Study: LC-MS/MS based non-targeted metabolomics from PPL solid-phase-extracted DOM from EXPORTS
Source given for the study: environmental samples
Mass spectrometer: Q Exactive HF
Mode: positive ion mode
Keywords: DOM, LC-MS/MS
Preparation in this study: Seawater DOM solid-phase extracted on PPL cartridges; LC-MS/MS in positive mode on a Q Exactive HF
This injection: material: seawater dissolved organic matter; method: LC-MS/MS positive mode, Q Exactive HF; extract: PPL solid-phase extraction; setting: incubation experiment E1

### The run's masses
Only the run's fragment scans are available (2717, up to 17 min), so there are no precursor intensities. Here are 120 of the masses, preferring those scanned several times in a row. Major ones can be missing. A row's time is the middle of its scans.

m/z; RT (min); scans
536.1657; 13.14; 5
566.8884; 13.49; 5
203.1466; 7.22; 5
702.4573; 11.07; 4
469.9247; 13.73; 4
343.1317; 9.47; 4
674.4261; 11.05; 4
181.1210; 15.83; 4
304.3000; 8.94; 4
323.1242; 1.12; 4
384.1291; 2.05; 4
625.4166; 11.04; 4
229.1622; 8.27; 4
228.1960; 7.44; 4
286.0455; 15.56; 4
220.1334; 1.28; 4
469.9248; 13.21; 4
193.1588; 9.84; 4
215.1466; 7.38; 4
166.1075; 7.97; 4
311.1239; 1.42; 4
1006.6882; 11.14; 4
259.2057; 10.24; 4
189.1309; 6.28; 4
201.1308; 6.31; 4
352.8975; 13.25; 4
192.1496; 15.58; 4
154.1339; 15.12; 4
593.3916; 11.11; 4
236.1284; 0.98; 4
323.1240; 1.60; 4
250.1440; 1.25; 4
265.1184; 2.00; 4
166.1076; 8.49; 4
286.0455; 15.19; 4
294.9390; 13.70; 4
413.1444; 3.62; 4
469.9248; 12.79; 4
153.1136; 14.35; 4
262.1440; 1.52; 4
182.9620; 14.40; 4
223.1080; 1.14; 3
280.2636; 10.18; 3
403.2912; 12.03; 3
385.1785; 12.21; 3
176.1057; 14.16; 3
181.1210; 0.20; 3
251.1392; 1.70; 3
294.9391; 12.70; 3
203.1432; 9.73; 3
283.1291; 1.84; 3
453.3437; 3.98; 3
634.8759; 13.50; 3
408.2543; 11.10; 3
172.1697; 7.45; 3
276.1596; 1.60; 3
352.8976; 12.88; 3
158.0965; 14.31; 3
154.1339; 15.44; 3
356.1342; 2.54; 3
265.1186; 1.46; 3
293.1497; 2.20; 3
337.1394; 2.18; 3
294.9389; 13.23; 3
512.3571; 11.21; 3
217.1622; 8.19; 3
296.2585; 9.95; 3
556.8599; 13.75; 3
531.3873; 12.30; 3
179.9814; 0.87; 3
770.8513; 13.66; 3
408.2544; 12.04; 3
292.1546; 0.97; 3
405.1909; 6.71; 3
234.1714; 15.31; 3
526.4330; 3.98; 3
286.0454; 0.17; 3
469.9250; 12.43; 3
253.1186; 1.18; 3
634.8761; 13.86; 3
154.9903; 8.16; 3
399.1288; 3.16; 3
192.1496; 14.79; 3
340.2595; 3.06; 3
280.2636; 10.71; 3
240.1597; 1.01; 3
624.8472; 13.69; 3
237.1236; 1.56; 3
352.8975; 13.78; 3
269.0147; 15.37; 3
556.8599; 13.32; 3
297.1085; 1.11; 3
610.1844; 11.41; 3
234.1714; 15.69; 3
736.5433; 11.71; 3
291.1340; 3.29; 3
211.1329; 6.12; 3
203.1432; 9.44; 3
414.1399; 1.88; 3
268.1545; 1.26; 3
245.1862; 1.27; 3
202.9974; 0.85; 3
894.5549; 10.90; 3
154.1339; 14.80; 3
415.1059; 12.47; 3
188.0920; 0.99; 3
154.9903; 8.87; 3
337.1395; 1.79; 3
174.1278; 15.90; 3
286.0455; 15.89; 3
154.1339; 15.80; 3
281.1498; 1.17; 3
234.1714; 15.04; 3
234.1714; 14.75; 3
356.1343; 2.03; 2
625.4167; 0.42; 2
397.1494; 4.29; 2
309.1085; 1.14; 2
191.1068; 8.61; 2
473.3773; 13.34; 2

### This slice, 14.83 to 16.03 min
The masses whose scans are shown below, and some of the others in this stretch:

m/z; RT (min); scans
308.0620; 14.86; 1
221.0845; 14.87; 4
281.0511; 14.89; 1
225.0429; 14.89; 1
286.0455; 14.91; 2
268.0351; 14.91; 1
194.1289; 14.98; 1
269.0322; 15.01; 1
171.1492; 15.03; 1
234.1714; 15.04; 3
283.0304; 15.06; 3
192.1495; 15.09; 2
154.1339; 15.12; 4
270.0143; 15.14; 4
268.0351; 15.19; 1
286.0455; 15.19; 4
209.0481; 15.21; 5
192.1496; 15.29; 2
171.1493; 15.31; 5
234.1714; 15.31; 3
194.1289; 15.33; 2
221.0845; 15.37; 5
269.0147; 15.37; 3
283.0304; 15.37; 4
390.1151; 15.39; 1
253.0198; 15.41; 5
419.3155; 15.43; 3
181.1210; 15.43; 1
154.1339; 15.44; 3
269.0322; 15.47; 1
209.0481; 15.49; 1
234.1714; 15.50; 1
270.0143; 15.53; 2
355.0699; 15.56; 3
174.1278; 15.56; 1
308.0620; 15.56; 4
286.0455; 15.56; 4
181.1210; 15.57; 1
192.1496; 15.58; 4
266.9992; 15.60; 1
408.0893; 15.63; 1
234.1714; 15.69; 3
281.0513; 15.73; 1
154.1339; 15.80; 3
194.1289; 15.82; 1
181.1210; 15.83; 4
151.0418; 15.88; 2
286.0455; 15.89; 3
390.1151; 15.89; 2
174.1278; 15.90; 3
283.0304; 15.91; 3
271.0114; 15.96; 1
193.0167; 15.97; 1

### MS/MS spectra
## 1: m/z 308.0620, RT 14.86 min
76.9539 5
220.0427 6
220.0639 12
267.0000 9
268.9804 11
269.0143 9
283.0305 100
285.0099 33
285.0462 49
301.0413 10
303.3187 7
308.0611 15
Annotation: Reads as metal adduct ion.

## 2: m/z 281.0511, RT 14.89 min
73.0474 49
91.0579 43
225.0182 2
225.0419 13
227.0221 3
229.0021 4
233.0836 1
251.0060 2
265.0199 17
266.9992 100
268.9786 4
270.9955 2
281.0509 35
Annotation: Reads as siloxane background ion.

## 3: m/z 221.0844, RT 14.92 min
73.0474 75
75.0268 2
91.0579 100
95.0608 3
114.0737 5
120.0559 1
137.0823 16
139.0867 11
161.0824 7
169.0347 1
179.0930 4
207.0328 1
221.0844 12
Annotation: Reads as metal adduct ion.

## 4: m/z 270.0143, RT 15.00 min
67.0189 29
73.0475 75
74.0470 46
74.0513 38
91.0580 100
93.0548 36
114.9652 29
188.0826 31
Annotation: Reads as siloxane background ion.

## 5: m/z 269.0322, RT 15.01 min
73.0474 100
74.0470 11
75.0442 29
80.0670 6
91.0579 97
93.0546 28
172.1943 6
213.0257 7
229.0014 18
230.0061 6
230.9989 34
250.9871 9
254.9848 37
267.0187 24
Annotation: Fragments with one fitting formula: 93.0546 C3H9O3+, 75.0442 C3H7O2+.

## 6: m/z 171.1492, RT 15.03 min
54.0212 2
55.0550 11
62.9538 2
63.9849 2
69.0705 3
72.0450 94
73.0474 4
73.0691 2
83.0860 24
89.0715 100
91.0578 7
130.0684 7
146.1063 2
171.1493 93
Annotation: C9H19N2O+; most likely C9H18N2O as [M+H]+. No structure assigned.
Peak formulas, by exact mass: 171.1493 C9H19N2O+ precursor; 89.0715 C3H9N2O+ loss of C6H10; 83.0860 C6H11+ loss of C3H8N2O; 72.0450 C3H6NO+ loss of C6H13N; 55.0550 C4H7+
Structure candidates for C9H18N2O [M+H]+, most likely first: 3-Cyclohexyl-1,1-dimethylurea, CN(C)C(=O)NC1CCCCC1 14%; other 86%

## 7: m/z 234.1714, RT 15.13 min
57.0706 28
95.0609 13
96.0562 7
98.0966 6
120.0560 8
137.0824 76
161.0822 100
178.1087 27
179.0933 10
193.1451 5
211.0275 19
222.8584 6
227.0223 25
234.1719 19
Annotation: C12H20N5+; most likely C12H19N5 as [M+H]+. No structure assigned.
Peak formulas, by exact mass: 234.1719 C12H20N5+ precursor; 193.1451 C10H17N4+ loss of C2H3N; 178.1087 C8H12N5+ loss of C4H8; 161.0822 C8H9N4+ loss of C4H11N; 137.0824 C6H9N4+ loss of C6H11N; 120.0560 C6H6N3+; 98.0966 C6H12N+; 96.0562 C4H6N3+; 95.0609 C5H7N2+; 57.0706 C4H9+

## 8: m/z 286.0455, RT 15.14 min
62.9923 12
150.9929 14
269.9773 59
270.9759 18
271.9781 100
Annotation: Reads as inorganic or metal-containing ion. This scan alone may not settle the call.

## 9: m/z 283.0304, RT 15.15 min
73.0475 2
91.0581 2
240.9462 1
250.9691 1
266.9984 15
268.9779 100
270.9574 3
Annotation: Reads as inorganic or metal-containing ion.

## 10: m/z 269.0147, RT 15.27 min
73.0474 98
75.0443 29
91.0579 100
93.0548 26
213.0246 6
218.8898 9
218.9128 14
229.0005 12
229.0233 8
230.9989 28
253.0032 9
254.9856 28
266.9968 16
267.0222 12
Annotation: Unassigned.

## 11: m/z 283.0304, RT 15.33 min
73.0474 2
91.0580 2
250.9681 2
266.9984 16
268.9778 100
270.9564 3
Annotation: Reads as inorganic or metal-containing ion.

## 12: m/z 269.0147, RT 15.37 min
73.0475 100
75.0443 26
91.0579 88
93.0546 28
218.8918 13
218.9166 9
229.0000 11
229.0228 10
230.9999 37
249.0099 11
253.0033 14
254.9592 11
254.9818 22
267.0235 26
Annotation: Mass differences fit HF to 249.0099.

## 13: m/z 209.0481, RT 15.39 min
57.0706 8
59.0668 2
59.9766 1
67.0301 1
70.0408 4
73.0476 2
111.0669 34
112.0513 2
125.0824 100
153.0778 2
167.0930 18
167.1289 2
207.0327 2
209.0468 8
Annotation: Fragments with one fitting formula: 111.0669 C4H7N4+.

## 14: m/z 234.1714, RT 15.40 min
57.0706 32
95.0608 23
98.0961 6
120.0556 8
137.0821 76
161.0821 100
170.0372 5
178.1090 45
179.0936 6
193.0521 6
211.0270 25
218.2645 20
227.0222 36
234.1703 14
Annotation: C12H20N5+; most likely C12H19N5 as [M+H]+. No structure assigned.
Peak formulas, by exact mass: 234.1703 C12H20N5+ precursor; 178.1090 C8H12N5+ loss of C4H8; 161.0821 C8H9N4+ loss of C4H11N; 137.0821 C6H9N4+ loss of C6H11N; 120.0556 C6H6N3+; 98.0961 C6H12N+; 95.0608 C5H7N2+; 57.0706 C4H9+

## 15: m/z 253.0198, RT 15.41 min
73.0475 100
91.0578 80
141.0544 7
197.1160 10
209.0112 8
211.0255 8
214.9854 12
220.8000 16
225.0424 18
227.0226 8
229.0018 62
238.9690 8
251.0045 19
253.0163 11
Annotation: Reads as iron adduct ion (FeC7H17O4S+).

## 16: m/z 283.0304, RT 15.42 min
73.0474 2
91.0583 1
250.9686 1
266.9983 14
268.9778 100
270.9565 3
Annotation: Reads as inorganic or metal-containing ion.

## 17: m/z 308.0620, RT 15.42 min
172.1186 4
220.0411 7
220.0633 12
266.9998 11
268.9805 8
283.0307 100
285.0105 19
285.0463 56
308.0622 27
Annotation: Reads as metal adduct ion.

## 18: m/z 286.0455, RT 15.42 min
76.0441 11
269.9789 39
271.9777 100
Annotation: Reads as inorganic or metal-containing ion. This scan alone may not settle the call.

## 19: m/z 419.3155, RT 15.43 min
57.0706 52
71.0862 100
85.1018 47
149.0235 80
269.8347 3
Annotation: C26H43O4+; most likely C26H42O4 as [M+H]+. No structure assigned.
Peak formulas, by exact mass: 149.0235 C8H5O3+; 85.1018 C6H13+; 71.0862 C5H11+; 57.0706 C4H9+

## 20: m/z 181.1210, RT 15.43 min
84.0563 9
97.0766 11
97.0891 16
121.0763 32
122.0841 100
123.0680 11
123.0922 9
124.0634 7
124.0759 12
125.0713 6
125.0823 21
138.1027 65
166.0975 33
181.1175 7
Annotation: Fragments with one fitting formula: 138.1027 C7H12N3+, 125.0823 C5H9N4+, 125.0713 C6H9N2O+, 124.0759 C7H10NO+, 123.0922 C7H11N2+, 121.0763 C7H9N2+, 84.0563 C3H6N3+.

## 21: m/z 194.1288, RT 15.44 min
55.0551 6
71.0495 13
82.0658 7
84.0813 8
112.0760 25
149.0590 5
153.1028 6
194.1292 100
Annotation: C10H16N3O+; most likely C10H15N3O as [M+H]+. No structure assigned.
Peak formulas, by exact mass: 194.1292 C10H16N3O+ precursor; 153.1028 C8H13N2O+ loss of C2H3N; 112.0760 C6H10NO+ loss of C4H6N2; 84.0813 C5H10N+; 82.0658 C5H8N+; 71.0495 C4H7O+; 55.0551 C4H7+

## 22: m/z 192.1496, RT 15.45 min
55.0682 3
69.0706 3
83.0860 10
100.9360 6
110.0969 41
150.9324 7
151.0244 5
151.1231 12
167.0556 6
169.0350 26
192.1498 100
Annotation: Ion formula probably C11H18N3+.
Peak formulas, by exact mass: 192.1498 C11H18N3+ precursor; 151.1231 C9H15N2+ loss of C2H3N; 110.0969 C7H12N+ loss of C4H6N2; 83.0860 C6H11+; 69.0706 C5H9+
Structure candidates for C11H17N3 [M+H]+, most likely first: 2-cyclohexyl-4,6-dimethyl-1,3,5-triazine, Cc1nc(C)nc(C2CCCCC2)n1 14%; other 86%

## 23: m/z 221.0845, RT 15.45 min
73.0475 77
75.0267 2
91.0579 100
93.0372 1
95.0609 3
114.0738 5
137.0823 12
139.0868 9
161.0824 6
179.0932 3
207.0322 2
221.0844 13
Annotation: Reads as metal adduct ion.

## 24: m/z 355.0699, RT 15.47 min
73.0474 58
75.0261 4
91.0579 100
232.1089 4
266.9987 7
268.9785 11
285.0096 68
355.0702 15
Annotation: Reads as siloxane background ion.

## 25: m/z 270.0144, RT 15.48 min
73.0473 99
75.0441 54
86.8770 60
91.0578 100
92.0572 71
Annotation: Reads as siloxane background ion. This scan alone may not settle the call.

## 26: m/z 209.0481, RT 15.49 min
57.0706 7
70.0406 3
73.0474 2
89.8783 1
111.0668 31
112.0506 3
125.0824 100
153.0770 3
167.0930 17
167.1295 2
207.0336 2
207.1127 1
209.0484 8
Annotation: Fragments with one fitting formula: 111.0668 C4H7N4+.

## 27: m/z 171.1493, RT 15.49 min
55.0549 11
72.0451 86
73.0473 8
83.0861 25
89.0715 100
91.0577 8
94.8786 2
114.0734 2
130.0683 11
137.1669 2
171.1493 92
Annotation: C9H19N2O+; most likely C9H18N2O as [M+H]+. No structure assigned.
Peak formulas, by exact mass: 171.1493 C9H19N2O+ precursor; 89.0715 C3H9N2O+ loss of C6H10; 83.0861 C6H11+ loss of C3H8N2O; 72.0451 C3H6NO+ loss of C6H13N; 55.0549 C4H7+
Structure candidates for C9H18N2O [M+H]+, most likely first: 3-Cyclohexyl-1,1-dimethylurea, CN(C)C(=O)NC1CCCCC1 14%; other 86%

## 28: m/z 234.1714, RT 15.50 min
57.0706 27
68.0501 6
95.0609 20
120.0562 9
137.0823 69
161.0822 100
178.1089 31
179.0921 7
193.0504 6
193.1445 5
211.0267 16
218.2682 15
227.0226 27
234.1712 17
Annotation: C12H20N5+; most likely C12H19N5 as [M+H]+. No structure assigned.
Peak formulas, by exact mass: 234.1712 C12H20N5+ precursor; 178.1089 C8H12N5+ loss of C4H8; 161.0822 C8H9N4+ loss of C4H11N; 137.0823 C6H9N4+ loss of C6H11N; 120.0562 C6H6N3+; 95.0609 C5H7N2+; 68.0501 C4H6N+; 57.0706 C4H9+

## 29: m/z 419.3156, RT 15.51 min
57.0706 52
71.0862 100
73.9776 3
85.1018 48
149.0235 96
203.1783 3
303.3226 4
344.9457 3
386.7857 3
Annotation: C26H43O4+; most likely C26H42O4 as [M+H]+. No structure assigned.
Peak formulas, by exact mass: 149.0235 C8H5O3+; 85.1018 C6H13+; 71.0862 C5H11+; 57.0706 C4H9+

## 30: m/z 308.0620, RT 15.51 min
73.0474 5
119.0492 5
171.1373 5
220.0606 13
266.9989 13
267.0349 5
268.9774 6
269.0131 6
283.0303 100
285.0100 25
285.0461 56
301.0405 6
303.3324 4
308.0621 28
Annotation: Reads as metal adduct ion.

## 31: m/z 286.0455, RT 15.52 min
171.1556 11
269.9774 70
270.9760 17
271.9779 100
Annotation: Reads as inorganic or metal-containing ion. This scan alone may not settle the call.

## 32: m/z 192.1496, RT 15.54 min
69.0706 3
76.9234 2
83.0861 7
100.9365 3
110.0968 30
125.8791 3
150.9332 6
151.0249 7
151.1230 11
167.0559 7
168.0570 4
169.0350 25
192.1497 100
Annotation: Ion formula probably C11H18N3+.

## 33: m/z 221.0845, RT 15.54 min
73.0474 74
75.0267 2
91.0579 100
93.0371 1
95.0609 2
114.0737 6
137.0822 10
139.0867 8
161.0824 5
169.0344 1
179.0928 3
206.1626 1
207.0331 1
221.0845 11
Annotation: Reads as metal adduct ion.

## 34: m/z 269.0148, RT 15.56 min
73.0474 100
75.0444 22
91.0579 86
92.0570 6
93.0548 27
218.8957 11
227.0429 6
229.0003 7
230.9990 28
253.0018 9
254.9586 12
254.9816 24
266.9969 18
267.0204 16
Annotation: Not annotated.

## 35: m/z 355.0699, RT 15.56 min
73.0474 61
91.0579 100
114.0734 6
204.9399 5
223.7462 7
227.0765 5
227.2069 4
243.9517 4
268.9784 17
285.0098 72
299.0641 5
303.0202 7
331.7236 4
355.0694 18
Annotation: Reads as siloxane background ion.

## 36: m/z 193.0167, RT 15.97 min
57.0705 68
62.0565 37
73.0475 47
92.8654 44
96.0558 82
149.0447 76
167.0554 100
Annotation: Reads as siloxane background ion.

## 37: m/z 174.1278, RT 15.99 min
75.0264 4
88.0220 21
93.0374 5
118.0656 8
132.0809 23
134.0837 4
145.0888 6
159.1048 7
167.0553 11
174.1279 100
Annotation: [M+H]+ of C12H15N; best candidate, uncertain: 2,2,4-Trimethyl-1,2-dihydroquinoline, CC1=CC(C)(C)Nc2ccccc21.

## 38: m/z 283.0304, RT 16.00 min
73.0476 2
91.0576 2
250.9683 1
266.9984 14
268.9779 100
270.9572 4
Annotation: Reads as inorganic or metal-containing ion.

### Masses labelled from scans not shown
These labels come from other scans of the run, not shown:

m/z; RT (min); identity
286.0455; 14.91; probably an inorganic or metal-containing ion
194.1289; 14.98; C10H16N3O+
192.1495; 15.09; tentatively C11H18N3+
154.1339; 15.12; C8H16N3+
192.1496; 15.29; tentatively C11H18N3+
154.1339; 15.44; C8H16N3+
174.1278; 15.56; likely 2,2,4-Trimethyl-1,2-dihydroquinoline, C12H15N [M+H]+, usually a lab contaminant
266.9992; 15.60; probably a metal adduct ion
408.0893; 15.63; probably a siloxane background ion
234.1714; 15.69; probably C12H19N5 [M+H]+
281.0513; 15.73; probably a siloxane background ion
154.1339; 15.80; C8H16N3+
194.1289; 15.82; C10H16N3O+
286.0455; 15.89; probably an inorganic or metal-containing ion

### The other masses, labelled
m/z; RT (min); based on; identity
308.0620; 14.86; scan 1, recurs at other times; probably a metal adduct ion (perhaps background, or a peak's tail)
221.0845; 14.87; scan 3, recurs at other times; probably a metal adduct ion (perhaps background, or a peak's tail)
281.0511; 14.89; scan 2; probably a siloxane background ion
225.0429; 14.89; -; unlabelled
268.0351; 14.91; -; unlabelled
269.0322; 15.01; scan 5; unlabelled
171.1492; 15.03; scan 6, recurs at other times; probably C9H18N2O [M+H]+ (perhaps background, or a peak's tail)
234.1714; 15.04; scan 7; probably C12H19N5 [M+H]+
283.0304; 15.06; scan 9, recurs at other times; probably an inorganic or metal-containing ion (perhaps background, or a peak's tail)
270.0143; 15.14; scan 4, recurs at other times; probably a siloxane background ion (perhaps background, or a peak's tail)
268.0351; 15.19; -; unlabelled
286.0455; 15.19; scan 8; probably an inorganic or metal-containing ion
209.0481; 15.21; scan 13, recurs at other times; unlabelled (perhaps background, or a peak's tail)
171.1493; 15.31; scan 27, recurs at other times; probably C9H18N2O [M+H]+ (perhaps background, or a peak's tail)
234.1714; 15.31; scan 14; probably C12H19N5 [M+H]+
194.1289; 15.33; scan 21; probably C10H15N3O [M+H]+
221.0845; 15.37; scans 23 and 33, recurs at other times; probably a metal adduct ion (perhaps background, or a peak's tail)
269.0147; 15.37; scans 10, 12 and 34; unlabelled
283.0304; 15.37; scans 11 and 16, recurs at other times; probably an inorganic or metal-containing ion (perhaps background, or a peak's tail)
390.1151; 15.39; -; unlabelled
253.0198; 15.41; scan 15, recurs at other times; probably an iron adduct ion (perhaps background, or a peak's tail)
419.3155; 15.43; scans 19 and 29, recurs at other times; probably C26H42O4 [M+H]+ (perhaps background, or a peak's tail)
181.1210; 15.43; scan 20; unlabelled
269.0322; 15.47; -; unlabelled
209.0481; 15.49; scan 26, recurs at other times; unlabelled (perhaps background, or a peak's tail)
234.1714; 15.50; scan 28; probably C12H19N5 [M+H]+
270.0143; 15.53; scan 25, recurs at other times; probably a siloxane background ion (perhaps background, or a peak's tail)
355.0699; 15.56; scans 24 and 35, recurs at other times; probably a siloxane background ion (perhaps background, or a peak's tail)
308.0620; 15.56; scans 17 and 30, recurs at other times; probably a metal adduct ion (perhaps background, or a peak's tail)
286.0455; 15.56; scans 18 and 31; probably an inorganic or metal-containing ion
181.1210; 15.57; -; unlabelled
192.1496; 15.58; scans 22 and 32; tentatively C11H18N3+
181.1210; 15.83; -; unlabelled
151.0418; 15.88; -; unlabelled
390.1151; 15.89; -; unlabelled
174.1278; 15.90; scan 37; tentatively 2,2,4-Trimethyl-1,2-dihydroquinoline, C12H15N [M+H]+, usually a lab contaminant
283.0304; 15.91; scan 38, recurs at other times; probably an inorganic or metal-containing ion (perhaps background, or a peak's tail)
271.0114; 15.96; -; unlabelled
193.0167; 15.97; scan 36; probably a siloxane background ion